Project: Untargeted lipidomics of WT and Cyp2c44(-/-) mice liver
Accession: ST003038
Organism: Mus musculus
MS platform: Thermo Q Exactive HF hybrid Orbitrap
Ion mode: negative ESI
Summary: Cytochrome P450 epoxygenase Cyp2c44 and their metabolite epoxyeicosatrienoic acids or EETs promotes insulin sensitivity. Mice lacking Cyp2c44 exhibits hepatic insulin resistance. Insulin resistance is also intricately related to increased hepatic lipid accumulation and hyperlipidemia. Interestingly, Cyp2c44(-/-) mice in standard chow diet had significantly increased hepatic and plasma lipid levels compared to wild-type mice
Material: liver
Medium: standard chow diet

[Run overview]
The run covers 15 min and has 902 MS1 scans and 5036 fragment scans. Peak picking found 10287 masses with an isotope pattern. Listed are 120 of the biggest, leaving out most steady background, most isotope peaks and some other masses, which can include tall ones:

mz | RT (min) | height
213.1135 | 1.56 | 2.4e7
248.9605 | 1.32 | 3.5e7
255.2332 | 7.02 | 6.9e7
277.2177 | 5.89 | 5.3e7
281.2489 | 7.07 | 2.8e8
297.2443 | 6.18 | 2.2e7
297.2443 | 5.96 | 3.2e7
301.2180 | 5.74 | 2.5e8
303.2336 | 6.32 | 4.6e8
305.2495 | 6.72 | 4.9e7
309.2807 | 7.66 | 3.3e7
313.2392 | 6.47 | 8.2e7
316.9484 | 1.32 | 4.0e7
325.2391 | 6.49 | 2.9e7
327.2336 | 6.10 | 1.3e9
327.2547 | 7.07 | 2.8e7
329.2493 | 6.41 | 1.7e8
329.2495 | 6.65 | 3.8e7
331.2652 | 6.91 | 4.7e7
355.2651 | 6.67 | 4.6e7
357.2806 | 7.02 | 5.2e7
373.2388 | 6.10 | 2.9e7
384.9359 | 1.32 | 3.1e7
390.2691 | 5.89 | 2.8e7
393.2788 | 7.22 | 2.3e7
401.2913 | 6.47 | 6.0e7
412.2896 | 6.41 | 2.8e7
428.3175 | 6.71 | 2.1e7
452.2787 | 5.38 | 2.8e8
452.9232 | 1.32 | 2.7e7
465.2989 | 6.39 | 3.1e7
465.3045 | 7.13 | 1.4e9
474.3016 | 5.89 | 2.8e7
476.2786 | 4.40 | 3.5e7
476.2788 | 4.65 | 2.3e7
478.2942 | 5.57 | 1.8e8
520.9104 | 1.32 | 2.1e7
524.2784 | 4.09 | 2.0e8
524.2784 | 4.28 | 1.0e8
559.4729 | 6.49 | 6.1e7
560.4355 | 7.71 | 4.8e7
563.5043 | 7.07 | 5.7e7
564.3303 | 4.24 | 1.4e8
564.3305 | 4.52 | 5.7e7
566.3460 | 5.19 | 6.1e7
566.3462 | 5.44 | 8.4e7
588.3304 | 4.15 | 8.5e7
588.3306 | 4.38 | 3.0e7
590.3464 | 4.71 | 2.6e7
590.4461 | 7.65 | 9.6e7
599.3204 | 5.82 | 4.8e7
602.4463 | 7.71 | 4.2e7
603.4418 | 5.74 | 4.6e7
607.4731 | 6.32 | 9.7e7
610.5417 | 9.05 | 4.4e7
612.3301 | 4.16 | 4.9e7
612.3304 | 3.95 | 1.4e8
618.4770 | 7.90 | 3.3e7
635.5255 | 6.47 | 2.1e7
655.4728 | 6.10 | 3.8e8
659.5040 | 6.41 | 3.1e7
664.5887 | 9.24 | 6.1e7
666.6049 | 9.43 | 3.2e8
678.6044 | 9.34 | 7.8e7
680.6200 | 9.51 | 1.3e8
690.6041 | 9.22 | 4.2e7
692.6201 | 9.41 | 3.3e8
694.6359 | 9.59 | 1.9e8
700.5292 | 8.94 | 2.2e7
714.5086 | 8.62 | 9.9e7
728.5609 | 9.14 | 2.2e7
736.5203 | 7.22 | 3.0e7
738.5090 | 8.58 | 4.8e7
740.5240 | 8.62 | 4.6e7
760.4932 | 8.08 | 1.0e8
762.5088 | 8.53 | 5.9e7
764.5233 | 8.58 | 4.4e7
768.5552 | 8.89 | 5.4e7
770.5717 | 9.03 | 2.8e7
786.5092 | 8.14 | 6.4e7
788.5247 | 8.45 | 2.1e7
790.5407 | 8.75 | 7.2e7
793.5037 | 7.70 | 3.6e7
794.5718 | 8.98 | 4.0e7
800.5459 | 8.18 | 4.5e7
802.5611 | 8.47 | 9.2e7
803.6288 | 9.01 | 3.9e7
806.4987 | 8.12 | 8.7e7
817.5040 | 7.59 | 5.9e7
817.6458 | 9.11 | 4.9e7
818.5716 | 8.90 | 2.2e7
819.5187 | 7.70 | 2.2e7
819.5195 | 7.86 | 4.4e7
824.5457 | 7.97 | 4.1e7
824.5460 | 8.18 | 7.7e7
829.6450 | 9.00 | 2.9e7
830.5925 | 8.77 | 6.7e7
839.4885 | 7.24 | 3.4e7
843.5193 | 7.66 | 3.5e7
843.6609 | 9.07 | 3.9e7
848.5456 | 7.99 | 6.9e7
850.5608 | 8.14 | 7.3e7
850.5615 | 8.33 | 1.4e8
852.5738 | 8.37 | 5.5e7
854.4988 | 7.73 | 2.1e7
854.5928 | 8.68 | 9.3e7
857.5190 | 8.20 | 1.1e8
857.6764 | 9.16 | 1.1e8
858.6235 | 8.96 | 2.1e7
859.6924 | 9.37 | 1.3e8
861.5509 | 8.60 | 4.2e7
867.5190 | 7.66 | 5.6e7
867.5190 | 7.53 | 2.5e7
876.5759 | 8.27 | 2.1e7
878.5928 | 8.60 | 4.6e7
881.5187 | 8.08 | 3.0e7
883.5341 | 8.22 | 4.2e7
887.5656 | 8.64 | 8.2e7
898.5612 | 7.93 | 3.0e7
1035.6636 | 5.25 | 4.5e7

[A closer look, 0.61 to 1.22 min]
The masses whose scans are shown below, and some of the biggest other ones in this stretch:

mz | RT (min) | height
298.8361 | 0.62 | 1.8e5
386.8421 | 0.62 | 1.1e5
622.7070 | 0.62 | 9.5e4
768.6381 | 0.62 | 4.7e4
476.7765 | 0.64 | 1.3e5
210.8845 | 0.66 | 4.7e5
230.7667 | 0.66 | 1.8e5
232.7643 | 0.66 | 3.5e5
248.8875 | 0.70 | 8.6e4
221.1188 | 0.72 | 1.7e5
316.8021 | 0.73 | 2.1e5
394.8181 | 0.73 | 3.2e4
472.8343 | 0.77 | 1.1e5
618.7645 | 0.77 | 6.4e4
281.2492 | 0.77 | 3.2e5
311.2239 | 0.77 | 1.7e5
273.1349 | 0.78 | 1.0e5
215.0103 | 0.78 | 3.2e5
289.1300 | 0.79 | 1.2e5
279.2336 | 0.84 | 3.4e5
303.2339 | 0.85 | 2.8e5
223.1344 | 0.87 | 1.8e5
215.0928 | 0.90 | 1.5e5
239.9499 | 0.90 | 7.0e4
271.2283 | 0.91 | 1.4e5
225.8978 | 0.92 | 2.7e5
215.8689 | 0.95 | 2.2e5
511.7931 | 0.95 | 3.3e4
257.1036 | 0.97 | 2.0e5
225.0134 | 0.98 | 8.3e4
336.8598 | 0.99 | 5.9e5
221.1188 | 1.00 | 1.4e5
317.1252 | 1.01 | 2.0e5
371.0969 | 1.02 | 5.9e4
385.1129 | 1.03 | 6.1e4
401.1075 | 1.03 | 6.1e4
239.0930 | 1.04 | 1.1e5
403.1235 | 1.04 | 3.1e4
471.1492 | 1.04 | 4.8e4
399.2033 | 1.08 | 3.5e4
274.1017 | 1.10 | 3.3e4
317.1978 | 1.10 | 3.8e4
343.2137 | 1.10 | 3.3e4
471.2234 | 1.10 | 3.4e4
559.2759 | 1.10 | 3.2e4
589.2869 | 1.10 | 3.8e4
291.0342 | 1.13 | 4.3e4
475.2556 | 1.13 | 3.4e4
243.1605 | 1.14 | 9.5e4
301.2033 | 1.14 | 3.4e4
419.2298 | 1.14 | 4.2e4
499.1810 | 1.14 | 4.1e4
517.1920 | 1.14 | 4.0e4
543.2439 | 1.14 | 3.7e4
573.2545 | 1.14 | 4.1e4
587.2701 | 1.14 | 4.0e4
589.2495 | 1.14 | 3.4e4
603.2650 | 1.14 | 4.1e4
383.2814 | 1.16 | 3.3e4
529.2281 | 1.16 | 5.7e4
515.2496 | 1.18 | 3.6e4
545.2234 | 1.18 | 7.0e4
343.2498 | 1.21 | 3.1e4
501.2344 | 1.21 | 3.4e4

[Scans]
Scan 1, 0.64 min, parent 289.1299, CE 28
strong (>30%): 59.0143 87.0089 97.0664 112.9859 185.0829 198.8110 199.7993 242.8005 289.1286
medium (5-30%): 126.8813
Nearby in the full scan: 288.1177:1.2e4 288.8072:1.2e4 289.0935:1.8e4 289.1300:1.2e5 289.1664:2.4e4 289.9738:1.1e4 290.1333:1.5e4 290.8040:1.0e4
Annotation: Tentative composition C13H21O7-. Estimated probability 0.78.
Fragment ions: 59.0143 C2H3O2-; 87.0089 C3H3O3-; 97.0664 C6H9O-; 185.0829 C9H13O4-; 289.1286 C13H21O7- (precursor)

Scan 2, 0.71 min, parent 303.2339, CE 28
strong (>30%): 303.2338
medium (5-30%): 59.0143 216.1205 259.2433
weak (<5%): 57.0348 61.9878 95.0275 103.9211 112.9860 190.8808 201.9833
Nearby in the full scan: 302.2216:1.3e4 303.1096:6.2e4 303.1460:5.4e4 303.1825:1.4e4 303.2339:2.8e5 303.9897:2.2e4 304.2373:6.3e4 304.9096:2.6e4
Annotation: Tentative composition C20H31O2-.

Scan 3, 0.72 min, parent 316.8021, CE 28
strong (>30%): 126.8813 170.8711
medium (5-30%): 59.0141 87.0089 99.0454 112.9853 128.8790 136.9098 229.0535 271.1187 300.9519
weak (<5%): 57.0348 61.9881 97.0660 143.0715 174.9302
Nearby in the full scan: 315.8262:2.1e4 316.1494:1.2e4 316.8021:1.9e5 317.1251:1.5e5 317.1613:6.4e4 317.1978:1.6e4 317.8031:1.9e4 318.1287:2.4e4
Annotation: Reads as inorganic or metal-containing ion. Estimated probability 0.80. The spectrum may be mixed.

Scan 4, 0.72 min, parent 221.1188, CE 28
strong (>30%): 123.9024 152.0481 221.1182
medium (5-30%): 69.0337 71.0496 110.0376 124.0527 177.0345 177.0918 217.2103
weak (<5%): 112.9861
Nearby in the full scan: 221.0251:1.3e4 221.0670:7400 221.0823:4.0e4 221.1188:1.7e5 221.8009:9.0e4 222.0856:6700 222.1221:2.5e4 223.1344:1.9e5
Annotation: The ion is C13H17O3-.

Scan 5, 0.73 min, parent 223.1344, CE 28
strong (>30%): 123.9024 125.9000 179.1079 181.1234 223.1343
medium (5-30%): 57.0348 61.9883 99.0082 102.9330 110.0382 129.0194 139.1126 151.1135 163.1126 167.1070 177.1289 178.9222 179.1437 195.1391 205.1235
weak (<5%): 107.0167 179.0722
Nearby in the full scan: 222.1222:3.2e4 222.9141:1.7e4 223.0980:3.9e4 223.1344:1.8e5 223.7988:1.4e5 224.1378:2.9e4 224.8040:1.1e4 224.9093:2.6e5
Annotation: The ion is C13H19O3-. Some main peaks are unassigned, so the spectrum may be mixed. The spectrum may be mixed.

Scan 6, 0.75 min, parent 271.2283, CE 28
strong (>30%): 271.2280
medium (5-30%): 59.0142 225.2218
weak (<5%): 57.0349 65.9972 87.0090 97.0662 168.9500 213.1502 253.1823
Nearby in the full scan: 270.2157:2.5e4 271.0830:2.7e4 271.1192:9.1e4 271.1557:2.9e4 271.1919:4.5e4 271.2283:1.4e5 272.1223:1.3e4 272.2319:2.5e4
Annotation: The ion is C16H31O3-. Estimated probability 0.98.
Fragment ions: 57.0349 C3H5O-; 59.0142 C2H3O2-; 87.0090 C3H3O3-; 97.0662 C6H9O-; 213.1502 C12H21O3-; 225.2218 C15H29O-; 271.2280 C16H31O3- (precursor)

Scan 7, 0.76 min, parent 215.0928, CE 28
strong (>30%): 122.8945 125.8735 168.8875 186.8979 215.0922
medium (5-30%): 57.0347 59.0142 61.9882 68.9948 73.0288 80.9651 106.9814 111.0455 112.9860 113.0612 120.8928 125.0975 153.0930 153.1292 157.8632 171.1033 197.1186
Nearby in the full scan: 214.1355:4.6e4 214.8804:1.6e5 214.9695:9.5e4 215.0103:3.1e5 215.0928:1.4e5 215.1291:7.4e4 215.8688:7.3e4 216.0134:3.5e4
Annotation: Tentative composition C10H15O5-. This spectrum alone may not be enough to confirm it. The spectrum may be mixed.

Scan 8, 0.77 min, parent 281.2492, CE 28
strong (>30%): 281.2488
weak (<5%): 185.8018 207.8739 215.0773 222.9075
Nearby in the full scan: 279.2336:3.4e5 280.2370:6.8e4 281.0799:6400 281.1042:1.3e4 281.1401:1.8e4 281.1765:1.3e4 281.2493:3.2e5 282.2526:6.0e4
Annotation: The ion is C18H33O2-.

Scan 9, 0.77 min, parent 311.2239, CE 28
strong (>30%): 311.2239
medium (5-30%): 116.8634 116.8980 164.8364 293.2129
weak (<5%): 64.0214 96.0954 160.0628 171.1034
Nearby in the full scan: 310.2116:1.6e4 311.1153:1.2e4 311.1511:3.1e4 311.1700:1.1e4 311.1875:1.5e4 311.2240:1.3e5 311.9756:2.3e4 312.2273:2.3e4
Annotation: Tentative composition C18H31O4-. A better scan would help confirm this. Estimated probability 0.79.
Fragment ions: 171.1034 C9H15O3-; 293.2129 C18H29O3-; 311.2239 C18H31O4- (precursor)

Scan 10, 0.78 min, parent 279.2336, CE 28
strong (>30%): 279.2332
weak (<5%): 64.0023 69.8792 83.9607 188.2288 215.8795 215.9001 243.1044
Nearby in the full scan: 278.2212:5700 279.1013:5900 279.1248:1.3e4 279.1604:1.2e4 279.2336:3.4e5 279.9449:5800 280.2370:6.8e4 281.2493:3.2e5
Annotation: Tentative composition C18H31O2-.

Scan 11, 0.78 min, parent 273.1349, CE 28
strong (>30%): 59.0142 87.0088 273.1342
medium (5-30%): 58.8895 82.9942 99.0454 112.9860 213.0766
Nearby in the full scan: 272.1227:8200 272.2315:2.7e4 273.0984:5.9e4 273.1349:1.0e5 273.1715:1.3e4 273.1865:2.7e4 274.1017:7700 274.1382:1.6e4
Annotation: The ion is C13H21O6-. Estimated probability 0.99.
Fragment ions: 59.0142 C2H3O2-; 87.0088 C3H3O3-; 99.0454 C5H7O2-; 213.0766 C10H13O5-; 273.1342 C13H21O6- (precursor)

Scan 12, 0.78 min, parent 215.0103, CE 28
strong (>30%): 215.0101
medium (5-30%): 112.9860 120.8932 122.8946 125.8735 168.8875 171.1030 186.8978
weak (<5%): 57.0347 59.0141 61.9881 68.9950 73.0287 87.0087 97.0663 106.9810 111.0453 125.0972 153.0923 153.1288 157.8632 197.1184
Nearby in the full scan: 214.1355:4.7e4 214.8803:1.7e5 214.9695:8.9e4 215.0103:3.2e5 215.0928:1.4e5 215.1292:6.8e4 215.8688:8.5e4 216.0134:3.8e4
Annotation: Low-mass fragments fit 111.0453 C6H7O2-, 87.0087 C3H3O3-, 59.0141 C2H3O2-, 57.0347 C3H5O-. The spectrum may be mixed.

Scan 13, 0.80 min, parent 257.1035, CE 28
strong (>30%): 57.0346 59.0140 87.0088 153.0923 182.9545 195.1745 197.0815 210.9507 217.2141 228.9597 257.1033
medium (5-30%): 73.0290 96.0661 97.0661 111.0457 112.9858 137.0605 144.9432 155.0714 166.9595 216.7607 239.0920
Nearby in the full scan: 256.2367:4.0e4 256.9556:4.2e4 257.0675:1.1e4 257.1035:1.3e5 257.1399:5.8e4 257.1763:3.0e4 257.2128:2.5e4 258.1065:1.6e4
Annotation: Tentative composition C12H17O6-. The spectrum may be mixed.

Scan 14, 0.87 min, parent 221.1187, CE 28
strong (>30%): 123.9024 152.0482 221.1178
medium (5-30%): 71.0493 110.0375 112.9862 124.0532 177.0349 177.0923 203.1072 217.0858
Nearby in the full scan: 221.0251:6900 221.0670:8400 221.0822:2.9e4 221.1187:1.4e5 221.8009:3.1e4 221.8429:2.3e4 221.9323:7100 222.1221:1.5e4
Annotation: The ion is C13H17O3-. Estimated probability 0.99.
Fragment ions: 110.0375 C6H6O2-•; 152.0482 C8H8O3-•; 177.0923 C11H13O2-; 203.1072 C13H15O2-; 221.1178 C13H17O3- (precursor)

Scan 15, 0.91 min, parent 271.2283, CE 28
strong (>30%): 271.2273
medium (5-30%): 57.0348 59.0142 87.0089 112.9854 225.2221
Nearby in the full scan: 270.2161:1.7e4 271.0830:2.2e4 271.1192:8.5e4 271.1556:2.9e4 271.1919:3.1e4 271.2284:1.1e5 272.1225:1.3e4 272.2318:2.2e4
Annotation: The ion is C16H31O3-. Estimated probability 0.97.
Fragment ions: 57.0348 C3H5O-; 59.0142 C2H3O2-; 87.0089 C3H3O3-; 225.2221 C15H29O-; 271.2273 C16H31O3- (precursor)

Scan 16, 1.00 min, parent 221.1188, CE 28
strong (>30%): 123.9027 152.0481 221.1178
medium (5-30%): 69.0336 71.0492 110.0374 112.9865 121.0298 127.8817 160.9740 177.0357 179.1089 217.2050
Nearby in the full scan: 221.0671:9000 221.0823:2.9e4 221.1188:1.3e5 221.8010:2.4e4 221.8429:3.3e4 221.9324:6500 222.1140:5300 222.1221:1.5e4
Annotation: The ion is C13H17O3-. Estimated probability 0.99.
Fragment ions: 110.0374 C6H6O2-•; 121.0298 C7H5O2-; 152.0481 C8H8O3-•; 179.1089 C11H15O2-; 221.1178 C13H17O3- (precursor)

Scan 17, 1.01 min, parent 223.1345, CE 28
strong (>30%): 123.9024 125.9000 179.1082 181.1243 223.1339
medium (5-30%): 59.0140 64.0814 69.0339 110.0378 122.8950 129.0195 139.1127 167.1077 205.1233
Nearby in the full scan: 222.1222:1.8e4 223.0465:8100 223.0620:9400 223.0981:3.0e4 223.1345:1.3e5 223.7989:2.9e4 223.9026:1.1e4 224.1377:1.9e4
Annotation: The ion is C13H19O3-. Estimated probability 0.97.
Fragment ions: 59.0140 C2H3O2-; 69.0339 C4H5O-; 110.0378 C6H6O2-•; 139.1127 C9H15O-; 167.1077 C10H15O2-; 179.1082 C11H15O2-; 181.1243 C11H17O2-; 205.1233 C13H17O2-; 223.1339 C13H19O3- (precursor)

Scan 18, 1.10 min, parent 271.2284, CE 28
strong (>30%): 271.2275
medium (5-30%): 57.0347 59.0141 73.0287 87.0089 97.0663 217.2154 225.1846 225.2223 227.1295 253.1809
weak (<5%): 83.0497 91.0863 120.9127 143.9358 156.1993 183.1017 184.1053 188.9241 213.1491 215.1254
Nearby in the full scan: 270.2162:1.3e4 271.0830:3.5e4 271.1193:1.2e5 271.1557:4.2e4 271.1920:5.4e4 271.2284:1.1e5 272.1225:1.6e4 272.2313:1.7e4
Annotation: The ion is C16H31O3-. Estimated probability 0.96.
Fragment ions: 57.0347 C3H5O-; 59.0141 C2H3O2-; 73.0287 C3H5O2-; 83.0497 C5H7O-; 87.0089 C3H3O3-; 97.0663 C6H9O-; 213.1491 C12H21O3-; 225.2223 C15H29O-; 271.2275 C16H31O3- (precursor)

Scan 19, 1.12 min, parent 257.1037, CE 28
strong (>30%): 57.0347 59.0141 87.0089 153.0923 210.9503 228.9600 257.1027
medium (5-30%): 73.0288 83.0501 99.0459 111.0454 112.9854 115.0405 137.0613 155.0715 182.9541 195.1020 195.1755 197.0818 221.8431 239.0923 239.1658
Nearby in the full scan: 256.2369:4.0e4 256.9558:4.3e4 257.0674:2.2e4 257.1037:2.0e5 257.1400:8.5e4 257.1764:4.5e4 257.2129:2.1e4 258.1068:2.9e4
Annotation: The ion is C12H17O6-. A better scan would help confirm this. Estimated probability 0.97. The spectrum may be mixed.
Fragment ions: 57.0347 C3H5O-; 59.0141 C2H3O2-; 73.0288 C3H5O2-; 83.0501 C5H7O-; 87.0089 C3H3O3-; 99.0459 C5H7O2-; 111.0454 C6H7O2-; 115.0405 C5H7O3-; 137.0613 C8H9O2-; 153.0923 C9H13O2-; 155.0715 C8H11O3-; 195.1020 C11H15O3-; 197.0818 C10H13O4-; 239.0923 C12H15O5-; 257.1027 C12H17O6- (precursor)

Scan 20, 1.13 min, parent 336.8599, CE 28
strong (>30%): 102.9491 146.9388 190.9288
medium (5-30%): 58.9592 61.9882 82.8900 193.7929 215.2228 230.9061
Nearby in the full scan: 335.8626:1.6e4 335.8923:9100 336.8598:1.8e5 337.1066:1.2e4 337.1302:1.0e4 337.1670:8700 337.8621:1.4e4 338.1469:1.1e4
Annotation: Reads as inorganic or metal-containing ion. Estimated probability 0.80.

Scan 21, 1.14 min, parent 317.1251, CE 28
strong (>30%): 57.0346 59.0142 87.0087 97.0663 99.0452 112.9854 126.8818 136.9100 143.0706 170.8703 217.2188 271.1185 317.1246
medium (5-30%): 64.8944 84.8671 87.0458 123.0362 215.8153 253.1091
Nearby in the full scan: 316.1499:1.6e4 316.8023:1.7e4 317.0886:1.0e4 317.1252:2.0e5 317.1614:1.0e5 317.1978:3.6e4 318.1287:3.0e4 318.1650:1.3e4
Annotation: The ion is C14H21O8-. Estimated probability 0.94.
Fragment ions: 57.0346 C3H5O-; 59.0142 C2H3O2-; 87.0087 C3H3O3-; 87.0458 C4H7O2-; 97.0663 C6H9O-; 99.0452 C5H7O2-; 143.0706 C7H11O3-; 253.1091 C13H17O5-; 271.1185 C13H19O6-; 317.1246 C14H21O8- (precursor)

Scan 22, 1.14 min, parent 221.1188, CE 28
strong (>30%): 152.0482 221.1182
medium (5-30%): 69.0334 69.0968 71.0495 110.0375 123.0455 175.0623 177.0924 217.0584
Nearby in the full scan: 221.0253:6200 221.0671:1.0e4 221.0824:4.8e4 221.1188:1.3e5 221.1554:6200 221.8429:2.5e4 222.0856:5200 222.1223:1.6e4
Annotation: The ion is C13H17O3-. Estimated probability 0.99.
Fragment ions: 71.0495 C4H7O-; 110.0375 C6H6O2-•; 123.0455 C7H7O2-; 152.0482 C8H8O3-•; 177.0924 C11H13O2-; 221.1182 C13H17O3- (precursor)

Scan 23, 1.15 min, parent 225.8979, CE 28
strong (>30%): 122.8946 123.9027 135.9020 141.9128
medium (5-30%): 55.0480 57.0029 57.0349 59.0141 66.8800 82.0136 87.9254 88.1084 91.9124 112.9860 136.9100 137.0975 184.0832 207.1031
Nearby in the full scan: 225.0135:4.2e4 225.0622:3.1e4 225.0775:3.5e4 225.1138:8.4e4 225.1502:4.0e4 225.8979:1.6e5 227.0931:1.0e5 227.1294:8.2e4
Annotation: Reads as inorganic or metal-containing ion. Estimated probability 0.80.

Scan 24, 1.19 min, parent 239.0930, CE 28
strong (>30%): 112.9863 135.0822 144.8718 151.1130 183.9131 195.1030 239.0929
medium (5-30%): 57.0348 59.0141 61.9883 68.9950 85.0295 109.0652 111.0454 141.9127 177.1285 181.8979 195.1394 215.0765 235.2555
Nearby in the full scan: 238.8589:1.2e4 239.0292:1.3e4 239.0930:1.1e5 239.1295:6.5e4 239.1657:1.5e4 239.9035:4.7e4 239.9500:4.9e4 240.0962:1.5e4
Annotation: The ion is C12H15O5-. Another ion of the same compound would help confirm this. The spectrum may be mixed.

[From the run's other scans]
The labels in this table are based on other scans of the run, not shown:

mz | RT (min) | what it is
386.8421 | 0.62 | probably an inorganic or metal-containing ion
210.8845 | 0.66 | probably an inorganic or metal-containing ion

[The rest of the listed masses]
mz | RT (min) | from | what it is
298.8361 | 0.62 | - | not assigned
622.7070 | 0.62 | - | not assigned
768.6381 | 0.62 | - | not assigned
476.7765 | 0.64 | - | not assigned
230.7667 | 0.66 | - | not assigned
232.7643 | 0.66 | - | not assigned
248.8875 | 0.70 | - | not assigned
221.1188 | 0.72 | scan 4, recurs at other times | probably C13H17O3- (perhaps background, or a peak's tail)
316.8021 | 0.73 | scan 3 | probably an inorganic or metal-containing ion
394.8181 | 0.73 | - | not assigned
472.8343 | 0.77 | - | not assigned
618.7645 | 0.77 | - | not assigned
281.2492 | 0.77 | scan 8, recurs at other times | probably C18H33O2- (perhaps background, or a peak's tail)
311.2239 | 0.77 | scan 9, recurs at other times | tentatively C18H31O4- (perhaps background, or a peak's tail)
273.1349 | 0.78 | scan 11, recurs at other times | C13H21O6- (perhaps background, or a peak's tail)
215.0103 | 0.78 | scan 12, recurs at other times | not assigned (perhaps background, or a peak's tail)
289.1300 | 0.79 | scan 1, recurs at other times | tentatively C13H21O7- (perhaps background, or a peak's tail)
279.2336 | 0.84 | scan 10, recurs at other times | tentatively C18H31O2- (perhaps background, or a peak's tail)
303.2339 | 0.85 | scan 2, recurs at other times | tentatively C20H31O2- (perhaps background, or a peak's tail)
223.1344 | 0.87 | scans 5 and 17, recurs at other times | probably C13H19O3- (the spectrum may be mixed) (perhaps background, or a peak's tail)
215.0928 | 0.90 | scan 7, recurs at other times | tentatively C10H15O5- (the spectrum may be mixed) (perhaps background, or a peak's tail)
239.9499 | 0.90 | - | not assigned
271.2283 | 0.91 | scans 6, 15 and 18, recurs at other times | C16H31O3- (perhaps background, or a peak's tail)
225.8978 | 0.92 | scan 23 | probably an inorganic or metal-containing ion
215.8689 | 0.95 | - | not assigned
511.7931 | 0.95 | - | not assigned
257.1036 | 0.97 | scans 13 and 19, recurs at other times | tentatively C12H17O6- (the spectrum may be mixed) (perhaps background, or a peak's tail)
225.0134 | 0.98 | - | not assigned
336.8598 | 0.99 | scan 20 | probably an inorganic or metal-containing ion
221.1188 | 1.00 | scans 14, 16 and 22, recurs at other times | C13H17O3- (perhaps background, or a peak's tail)
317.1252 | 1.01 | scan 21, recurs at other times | C14H21O8- (perhaps background, or a peak's tail)
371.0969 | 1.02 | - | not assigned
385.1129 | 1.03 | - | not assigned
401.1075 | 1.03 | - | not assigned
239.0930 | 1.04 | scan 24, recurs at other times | probably C12H15O5- (the spectrum may be mixed) (perhaps background, or a peak's tail)
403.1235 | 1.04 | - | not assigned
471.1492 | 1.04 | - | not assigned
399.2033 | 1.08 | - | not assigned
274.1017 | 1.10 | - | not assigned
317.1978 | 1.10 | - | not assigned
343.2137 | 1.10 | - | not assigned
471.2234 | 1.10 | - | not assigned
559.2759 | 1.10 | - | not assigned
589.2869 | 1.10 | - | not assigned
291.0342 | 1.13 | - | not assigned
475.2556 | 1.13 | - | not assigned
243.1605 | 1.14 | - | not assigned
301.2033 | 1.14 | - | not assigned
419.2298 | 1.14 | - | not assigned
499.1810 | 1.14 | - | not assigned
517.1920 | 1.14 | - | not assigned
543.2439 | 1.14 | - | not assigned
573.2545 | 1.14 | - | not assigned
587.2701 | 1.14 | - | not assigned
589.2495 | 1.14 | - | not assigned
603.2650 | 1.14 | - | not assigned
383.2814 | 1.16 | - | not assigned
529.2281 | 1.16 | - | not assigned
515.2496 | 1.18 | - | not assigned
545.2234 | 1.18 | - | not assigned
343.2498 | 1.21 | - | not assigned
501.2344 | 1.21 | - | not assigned